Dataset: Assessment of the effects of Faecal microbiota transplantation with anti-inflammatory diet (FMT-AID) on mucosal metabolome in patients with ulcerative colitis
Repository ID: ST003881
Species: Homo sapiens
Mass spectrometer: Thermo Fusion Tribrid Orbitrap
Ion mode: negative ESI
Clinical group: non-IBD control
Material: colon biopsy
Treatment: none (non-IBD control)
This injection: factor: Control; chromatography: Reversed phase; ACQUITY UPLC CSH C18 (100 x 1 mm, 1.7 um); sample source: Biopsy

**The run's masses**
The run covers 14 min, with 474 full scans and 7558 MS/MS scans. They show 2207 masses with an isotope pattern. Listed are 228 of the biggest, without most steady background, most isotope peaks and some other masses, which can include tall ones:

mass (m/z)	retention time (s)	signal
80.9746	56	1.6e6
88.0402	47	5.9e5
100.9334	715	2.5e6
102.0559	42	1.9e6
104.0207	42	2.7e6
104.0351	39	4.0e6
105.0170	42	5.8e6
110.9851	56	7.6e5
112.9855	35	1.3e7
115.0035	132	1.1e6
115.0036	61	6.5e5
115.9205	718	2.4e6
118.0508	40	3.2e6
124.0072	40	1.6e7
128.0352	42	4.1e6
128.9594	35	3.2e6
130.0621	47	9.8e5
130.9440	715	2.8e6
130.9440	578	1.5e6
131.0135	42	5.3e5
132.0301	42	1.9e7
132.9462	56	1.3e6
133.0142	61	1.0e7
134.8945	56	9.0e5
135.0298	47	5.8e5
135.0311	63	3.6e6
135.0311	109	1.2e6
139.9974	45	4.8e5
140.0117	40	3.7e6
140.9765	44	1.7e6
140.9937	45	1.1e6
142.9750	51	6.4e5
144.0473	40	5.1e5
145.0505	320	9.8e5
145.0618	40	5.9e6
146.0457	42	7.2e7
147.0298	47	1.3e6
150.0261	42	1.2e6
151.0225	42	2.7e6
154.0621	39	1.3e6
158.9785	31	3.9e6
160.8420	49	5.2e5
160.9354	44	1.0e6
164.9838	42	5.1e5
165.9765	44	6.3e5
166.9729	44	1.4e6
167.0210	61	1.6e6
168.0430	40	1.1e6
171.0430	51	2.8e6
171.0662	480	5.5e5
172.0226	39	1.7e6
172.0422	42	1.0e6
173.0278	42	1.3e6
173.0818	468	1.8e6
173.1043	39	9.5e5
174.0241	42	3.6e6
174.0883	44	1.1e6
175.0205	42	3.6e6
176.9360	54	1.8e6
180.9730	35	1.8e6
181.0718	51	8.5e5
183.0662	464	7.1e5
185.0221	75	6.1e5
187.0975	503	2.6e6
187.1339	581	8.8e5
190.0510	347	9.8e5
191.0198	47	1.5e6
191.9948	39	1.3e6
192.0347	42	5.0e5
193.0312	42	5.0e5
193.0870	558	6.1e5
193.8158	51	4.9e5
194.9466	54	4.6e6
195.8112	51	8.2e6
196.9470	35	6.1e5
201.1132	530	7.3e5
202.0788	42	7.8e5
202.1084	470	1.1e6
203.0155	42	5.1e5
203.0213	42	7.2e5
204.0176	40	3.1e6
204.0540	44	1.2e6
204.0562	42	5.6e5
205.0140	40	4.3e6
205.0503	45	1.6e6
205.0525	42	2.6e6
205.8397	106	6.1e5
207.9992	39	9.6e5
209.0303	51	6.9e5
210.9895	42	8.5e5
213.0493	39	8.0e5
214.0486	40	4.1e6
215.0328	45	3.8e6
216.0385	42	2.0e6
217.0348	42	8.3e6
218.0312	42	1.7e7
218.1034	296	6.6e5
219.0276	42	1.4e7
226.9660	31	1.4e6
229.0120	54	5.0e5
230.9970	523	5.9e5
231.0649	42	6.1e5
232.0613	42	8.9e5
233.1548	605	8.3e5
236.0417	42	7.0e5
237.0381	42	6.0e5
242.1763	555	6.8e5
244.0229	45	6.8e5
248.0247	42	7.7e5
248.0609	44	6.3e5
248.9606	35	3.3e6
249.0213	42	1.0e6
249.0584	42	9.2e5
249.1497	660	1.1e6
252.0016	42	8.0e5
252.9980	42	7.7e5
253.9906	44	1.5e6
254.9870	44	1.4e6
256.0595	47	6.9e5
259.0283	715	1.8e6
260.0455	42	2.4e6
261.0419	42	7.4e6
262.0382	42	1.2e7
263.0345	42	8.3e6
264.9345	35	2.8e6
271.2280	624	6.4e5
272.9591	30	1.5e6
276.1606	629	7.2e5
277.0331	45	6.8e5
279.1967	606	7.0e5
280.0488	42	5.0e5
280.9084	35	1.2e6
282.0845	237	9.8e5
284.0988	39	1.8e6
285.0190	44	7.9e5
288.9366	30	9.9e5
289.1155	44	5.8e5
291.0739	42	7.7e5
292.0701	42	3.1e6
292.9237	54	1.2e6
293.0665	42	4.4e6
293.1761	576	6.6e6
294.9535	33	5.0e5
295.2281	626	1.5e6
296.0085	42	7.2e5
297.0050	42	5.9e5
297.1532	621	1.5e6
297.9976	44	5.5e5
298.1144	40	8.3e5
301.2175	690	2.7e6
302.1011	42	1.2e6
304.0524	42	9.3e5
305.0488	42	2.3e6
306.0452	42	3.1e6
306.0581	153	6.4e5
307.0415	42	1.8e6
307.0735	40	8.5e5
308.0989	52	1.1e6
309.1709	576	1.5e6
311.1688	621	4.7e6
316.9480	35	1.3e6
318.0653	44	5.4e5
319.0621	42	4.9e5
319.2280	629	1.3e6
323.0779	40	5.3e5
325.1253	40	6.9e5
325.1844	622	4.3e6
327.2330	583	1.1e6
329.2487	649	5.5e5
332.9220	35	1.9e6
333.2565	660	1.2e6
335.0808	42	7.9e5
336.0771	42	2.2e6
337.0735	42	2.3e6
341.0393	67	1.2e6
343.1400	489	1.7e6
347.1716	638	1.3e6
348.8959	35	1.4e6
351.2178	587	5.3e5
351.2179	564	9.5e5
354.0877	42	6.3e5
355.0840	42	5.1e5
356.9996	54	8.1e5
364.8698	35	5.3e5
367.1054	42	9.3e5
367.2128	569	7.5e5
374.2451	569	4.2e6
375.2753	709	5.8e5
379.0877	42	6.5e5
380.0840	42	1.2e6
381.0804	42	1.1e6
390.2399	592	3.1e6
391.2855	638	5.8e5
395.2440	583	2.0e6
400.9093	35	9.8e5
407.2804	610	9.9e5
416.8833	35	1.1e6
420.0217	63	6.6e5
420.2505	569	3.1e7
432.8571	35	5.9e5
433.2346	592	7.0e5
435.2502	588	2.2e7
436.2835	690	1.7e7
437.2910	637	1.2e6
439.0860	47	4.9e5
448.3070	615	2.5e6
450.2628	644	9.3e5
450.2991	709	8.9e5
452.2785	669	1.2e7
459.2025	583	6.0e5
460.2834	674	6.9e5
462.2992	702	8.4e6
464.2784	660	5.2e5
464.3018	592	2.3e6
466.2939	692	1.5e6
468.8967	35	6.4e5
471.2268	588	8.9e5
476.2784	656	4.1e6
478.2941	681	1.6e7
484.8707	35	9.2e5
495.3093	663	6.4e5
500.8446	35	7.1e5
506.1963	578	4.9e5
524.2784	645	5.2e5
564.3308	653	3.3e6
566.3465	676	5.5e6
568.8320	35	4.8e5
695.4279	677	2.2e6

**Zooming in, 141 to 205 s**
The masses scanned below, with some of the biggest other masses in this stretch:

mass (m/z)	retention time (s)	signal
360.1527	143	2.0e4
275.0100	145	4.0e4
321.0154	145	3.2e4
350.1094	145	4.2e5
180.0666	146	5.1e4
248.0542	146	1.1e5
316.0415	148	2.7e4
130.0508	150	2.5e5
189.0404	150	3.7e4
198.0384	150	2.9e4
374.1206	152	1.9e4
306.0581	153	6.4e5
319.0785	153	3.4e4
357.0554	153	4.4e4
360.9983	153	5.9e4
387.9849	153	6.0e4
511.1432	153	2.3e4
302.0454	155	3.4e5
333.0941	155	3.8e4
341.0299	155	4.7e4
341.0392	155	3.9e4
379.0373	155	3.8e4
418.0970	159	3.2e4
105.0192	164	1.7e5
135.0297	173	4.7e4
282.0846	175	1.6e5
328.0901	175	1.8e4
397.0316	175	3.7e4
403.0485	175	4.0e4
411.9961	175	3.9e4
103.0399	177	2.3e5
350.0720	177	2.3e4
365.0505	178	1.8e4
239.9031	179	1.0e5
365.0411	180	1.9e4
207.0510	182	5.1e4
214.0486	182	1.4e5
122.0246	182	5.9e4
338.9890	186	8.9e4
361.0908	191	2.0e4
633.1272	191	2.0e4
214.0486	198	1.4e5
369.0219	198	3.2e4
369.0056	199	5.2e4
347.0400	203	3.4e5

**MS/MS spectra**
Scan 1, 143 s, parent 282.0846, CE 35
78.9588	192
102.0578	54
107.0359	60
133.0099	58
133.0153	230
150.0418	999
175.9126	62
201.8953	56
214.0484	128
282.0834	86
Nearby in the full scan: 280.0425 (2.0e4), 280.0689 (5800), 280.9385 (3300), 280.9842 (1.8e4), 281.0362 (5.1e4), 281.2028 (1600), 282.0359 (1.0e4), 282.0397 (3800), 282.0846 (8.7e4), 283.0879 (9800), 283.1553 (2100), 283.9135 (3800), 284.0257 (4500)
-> Likely Guanosine, Nc1nc2c(ncn2C2OC(CO)C(O)C2O)c(=O)[nH]1 (C10H13N5O5, [M-H]-). (p = 0.79).
Structure candidates for C10H13N5O5 [M-H]-, most likely first:
- Guanosine, Nc1nc2c(ncn2C2OC(CO)C(O)C2O)c(=O)[nH]1, p=0.79
- other, p=0.21
Assigned peaks:
- 107.0359 C4H3N4-
- 150.0418 C5H4N5O- (piece *n1cnc2c(=O)[nH]c(N)nc21)
- 282.0834 precursor

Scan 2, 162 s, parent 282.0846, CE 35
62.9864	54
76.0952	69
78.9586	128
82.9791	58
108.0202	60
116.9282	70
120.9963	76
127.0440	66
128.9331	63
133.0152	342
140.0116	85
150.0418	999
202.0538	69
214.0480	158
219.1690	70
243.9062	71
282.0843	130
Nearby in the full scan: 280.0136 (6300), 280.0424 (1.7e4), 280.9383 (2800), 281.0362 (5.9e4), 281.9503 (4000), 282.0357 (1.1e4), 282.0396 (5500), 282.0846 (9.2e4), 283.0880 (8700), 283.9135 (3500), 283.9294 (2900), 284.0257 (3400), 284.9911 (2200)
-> C10H12N5O5-; most likely C10H13N5O5 as [M-H]-. No structure assigned. This scan alone may not settle the call. (p = 0.87).
Structure candidates for C10H13N5O5 [M-H]-, most likely first:
- Guanosine, Nc1nc2c(ncn2C2OC(CO)C(O)C2O)c(=O)[nH]1, p=0.14
- other, p=0.86
Assigned peaks:
- 108.0202 C4H2N3O-
- 150.0418 C5H4N5O-
- 282.0843 precursor

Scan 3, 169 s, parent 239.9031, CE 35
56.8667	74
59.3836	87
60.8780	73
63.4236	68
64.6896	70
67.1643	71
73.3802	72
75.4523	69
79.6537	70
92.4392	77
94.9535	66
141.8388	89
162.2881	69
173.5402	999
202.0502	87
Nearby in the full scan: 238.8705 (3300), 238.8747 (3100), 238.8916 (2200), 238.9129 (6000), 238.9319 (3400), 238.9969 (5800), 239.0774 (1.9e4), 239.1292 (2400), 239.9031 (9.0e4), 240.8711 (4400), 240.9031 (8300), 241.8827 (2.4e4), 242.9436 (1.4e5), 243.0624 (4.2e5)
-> Likely inorganic or metal-containing ion. This scan alone may not settle the call. (p = 0.78)

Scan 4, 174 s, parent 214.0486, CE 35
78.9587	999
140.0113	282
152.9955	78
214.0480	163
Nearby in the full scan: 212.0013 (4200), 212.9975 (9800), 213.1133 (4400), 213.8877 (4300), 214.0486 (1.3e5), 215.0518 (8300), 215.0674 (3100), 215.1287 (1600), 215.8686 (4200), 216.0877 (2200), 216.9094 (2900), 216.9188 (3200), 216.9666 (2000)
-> The ion is C5H13NO6P-. (p = 1.00). Likely class: Glycerophospholipids.
Assigned peaks:
- 78.9587 O3P-
- 140.0113 C2H7NO4P- (C3H6O2 lost)
- 152.9955 C3H6O5P- (C2H7NO lost)
- 214.0480 precursor

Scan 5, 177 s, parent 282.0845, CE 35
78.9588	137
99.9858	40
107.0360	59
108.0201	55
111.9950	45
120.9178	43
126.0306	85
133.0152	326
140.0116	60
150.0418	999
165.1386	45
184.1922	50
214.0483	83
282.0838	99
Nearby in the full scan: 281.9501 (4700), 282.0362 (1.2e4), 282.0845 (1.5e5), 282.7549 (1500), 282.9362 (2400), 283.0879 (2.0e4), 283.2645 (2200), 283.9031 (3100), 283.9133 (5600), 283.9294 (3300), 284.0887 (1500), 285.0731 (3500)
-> Level 2: Guanosine | C10H13N5O5 | [M-H]- | N=c1nc(O)c2ncn(C3OC(CO)C(O)C3O)c2[nH]1.
Assigned peaks:
- 107.0360 C4H3N4-
- 108.0201 C4H2N3O-
- 126.0306 C4H4N3O2-
- 150.0418 C5H4N5O- (piece *n1cnc2c(O)nc(=N)[nH]c21)
- 282.0838 precursor

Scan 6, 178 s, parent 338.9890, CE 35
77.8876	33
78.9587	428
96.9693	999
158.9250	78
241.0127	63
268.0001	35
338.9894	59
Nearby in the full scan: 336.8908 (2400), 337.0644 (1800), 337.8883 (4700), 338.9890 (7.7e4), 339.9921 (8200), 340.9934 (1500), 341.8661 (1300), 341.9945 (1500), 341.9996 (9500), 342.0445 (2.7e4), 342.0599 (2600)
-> C6H13O12P2-; most likely C6H14O12P2 as [M-H]-. No structure assigned. (p = 0.99).
Assigned peaks:
- 78.9587 O3P-
- 96.9693 H2O4P-
- 338.9894 precursor

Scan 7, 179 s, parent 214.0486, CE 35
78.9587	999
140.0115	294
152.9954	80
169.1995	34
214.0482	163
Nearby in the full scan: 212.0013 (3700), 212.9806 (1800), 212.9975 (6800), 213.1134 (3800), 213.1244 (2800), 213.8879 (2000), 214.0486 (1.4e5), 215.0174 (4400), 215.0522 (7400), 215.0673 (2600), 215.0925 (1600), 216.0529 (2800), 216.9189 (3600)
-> The ion is C5H13NO6P-. (p = 1.00).
Assigned peaks:
- 78.9587 O3P-
- 140.0115 C2H7NO4P- (C3H6O2 lost)
- 152.9954 C3H6O5P- (C2H7NO lost)
- 214.0482 precursor

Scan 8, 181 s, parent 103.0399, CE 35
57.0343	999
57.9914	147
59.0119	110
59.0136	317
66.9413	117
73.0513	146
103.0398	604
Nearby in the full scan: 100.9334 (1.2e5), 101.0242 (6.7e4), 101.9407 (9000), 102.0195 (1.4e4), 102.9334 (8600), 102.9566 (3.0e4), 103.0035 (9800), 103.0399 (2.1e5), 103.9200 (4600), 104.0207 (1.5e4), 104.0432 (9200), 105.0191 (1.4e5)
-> The ion is C4H7O3-. (p = 0.98).
Assigned peaks:
- 57.0343 C3H5O- (CH2O2 lost)
- 59.0136 C2H3O2- (C2H4O lost)
- 103.0398 precursor

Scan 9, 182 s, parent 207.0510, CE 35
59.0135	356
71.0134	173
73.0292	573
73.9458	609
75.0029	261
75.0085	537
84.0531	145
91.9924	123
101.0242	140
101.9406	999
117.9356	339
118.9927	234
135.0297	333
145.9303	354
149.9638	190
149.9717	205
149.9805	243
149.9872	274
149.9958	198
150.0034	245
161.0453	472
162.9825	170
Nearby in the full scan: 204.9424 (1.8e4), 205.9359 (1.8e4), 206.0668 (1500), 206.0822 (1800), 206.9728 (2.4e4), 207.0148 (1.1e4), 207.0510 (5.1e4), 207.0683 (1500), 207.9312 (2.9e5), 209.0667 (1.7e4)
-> The ion is C7H11O7-. Much of the strong signal is not assigned to this ion.

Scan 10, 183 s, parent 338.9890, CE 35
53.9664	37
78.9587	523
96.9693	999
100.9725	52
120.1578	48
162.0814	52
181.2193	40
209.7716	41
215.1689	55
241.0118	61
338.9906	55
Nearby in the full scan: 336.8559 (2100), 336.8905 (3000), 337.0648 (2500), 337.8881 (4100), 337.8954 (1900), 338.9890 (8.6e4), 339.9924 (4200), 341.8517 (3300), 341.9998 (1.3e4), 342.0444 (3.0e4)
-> C6H13O12P2-; most likely C6H14O12P2 as [M-H]-. No structure assigned. (p = 0.97).
Assigned peaks:
- 78.9587 O3P-
- 96.9693 H2O4P-
- 241.0118 C6H10O8P- (H3PO4 lost)
- 338.9906 precursor

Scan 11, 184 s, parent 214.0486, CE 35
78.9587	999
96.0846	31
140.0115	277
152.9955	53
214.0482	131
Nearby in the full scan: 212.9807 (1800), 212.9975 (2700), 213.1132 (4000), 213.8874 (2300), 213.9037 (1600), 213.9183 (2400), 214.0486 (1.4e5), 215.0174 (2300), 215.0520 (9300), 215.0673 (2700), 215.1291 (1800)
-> The ion is C5H13NO6P-. (p = 1.00).
Assigned peaks:
- 78.9587 O3P-
- 140.0115 C2H7NO4P- (C3H6O2 lost)
- 152.9955 C3H6O5P- (C2H7NO lost)
- 214.0482 precursor

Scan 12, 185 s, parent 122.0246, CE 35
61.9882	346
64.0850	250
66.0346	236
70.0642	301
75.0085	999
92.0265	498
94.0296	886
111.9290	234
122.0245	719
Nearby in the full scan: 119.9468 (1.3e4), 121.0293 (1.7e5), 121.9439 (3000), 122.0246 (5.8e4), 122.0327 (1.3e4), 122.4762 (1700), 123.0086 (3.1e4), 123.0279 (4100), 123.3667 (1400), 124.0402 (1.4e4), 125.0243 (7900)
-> Precursor loses CO to 94.0296. No formula scored well. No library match.

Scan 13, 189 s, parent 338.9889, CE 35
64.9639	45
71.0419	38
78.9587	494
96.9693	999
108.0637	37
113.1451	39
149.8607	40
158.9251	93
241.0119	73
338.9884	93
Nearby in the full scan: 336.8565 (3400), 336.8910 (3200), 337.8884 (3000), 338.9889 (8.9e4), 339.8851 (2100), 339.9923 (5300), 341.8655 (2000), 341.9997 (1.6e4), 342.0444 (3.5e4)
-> C6H13O12P2-; most likely C6H14O12P2 as [M-H]-. No structure assigned. (p = 0.98).
Assigned peaks:
- 78.9587 O3P-
- 96.9693 H2O4P-
- 241.0119 C6H10O8P- (H3PO4 lost)
- 338.9884 precursor

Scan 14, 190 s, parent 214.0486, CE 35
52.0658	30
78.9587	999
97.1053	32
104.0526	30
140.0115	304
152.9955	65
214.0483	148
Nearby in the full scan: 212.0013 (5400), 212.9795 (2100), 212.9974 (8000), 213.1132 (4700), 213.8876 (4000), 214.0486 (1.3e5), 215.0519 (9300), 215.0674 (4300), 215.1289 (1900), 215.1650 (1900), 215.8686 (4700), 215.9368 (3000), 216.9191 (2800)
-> The ion is C5H13NO6P-. (p = 1.00). Likely class: Glycerophospholipids.
Assigned peaks:
- 78.9587 O3P-
- 140.0115 C2H7NO4P- (C3H6O2 lost)
- 152.9955 C3H6O5P- (C2H7NO lost)
- 214.0483 precursor

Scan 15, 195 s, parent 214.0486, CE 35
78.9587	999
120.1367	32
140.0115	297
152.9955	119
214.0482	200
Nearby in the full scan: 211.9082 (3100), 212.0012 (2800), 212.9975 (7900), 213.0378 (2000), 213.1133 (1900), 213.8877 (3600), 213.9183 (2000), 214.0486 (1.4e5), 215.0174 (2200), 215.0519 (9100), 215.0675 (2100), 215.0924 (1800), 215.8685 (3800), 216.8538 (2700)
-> The ion is C5H13NO6P-. (p = 1.00).
Assigned peaks:
- 78.9587 O3P-
- 140.0115 C2H7NO4P- (C3H6O2 lost)
- 152.9955 C3H6O5P- (C2H7NO lost)
- 214.0482 precursor

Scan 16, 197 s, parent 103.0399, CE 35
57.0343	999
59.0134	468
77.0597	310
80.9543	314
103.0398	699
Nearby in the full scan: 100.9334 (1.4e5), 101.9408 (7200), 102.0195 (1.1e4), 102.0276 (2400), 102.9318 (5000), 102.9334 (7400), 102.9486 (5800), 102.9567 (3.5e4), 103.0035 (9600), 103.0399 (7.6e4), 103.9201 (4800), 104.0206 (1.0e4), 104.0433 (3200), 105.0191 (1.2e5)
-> The ion is C4H7O3-. (p = 0.99).
Assigned peaks:
- 57.0343 C3H5O- (CH2O2 lost)
- 59.0134 C2H3O2- (C2H4O lost)
- 103.0398 precursor

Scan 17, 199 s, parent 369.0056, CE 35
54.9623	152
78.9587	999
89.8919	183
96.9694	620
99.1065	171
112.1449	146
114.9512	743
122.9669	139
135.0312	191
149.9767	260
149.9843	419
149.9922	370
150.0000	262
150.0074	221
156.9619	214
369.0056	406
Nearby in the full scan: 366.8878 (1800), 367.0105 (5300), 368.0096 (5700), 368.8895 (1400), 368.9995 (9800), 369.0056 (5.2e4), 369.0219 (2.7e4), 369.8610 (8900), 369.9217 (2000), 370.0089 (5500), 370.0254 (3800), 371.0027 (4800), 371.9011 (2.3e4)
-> Likely inorganic or metal-containing ion. (p = 0.80)

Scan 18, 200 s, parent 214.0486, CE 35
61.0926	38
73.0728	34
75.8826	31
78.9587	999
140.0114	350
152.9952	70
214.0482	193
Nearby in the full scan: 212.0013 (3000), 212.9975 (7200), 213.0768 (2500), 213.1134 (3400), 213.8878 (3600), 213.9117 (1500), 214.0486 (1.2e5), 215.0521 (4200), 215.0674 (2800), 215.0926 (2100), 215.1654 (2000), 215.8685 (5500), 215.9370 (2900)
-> The ion is C5H13NO6P-. (p = 1.00). Likely class: Glycerophospholipids.
Assigned peaks:
- 78.9587 O3P-
- 140.0114 C2H7NO4P- (C3H6O2 lost)
- 152.9952 C3H6O5P- (C2H7NO lost)
- 214.0482 precursor

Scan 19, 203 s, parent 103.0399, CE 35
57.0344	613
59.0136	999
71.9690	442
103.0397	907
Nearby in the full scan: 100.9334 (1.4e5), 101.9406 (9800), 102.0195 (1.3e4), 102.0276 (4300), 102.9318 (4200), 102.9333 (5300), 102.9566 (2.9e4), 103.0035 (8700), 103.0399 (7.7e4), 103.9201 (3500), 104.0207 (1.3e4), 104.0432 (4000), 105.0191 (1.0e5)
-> The ion is C4H7O3-. (p = 0.92).
Assigned peaks:
- 57.0344 C3H5O- (CH2O2 lost)
- 59.0136 C2H3O2- (C2H4O lost)
- 103.0397 precursor

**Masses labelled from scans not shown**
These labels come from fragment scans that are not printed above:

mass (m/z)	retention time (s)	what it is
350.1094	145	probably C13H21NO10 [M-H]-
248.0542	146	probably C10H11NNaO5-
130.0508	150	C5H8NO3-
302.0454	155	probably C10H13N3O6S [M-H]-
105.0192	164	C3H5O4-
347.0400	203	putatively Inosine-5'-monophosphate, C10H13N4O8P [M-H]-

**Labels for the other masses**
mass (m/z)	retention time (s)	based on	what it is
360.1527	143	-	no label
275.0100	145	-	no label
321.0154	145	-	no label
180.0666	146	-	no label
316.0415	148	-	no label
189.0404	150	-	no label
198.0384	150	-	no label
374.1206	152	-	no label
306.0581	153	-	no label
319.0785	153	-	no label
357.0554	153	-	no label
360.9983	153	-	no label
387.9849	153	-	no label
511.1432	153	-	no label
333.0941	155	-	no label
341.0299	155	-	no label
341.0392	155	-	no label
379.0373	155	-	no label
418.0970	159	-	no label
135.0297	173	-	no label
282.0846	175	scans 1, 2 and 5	likely Guanosine, C10H13N5O5 [M-H]-
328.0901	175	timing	probably [M+HCOO]- of the molecule that gives 282.0846 (likely Guanosine)
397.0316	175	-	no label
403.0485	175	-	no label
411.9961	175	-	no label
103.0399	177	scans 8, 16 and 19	C4H7O3-
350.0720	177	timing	probably [M-H+HCOONa]- of the molecule that gives 282.0846 (likely Guanosine)
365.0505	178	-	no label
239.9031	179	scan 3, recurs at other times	probably an inorganic or metal-containing ion (perhaps background, or a peak's tail)
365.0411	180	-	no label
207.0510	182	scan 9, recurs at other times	probably C7H11O7- (the spectrum may be mixed) (perhaps background, or a peak's tail)
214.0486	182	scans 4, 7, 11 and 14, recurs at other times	C5H13NO6P- (perhaps background, or a peak's tail)
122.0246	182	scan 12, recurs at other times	no label (perhaps background, or a peak's tail)
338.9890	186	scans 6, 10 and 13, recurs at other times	probably C6H14O12P2 [M-H]- (perhaps background, or a peak's tail)
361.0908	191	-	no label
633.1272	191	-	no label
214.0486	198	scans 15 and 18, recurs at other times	C5H13NO6P- (perhaps background, or a peak's tail)
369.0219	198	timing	probably [M+Na-2H]- of the molecule that gives 347.0400 (putatively Inosine-5'-monophosphate)
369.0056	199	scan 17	probably an inorganic or metal-containing ion

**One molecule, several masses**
- At 175 s, 3 masses probably come from one molecule, likely Guanosine (C10H13N5O5): 282.0846 [M-H]-, 328.0901 [M+HCOO]- and 350.0720 [M-H+HCOONa]-.
- At 203 s, 2 masses probably come from one molecule, putatively Inosine-5'-monophosphate (C10H13N4O8P): 347.0400 [M-H]- and 369.0219 [M+Na-2H]-.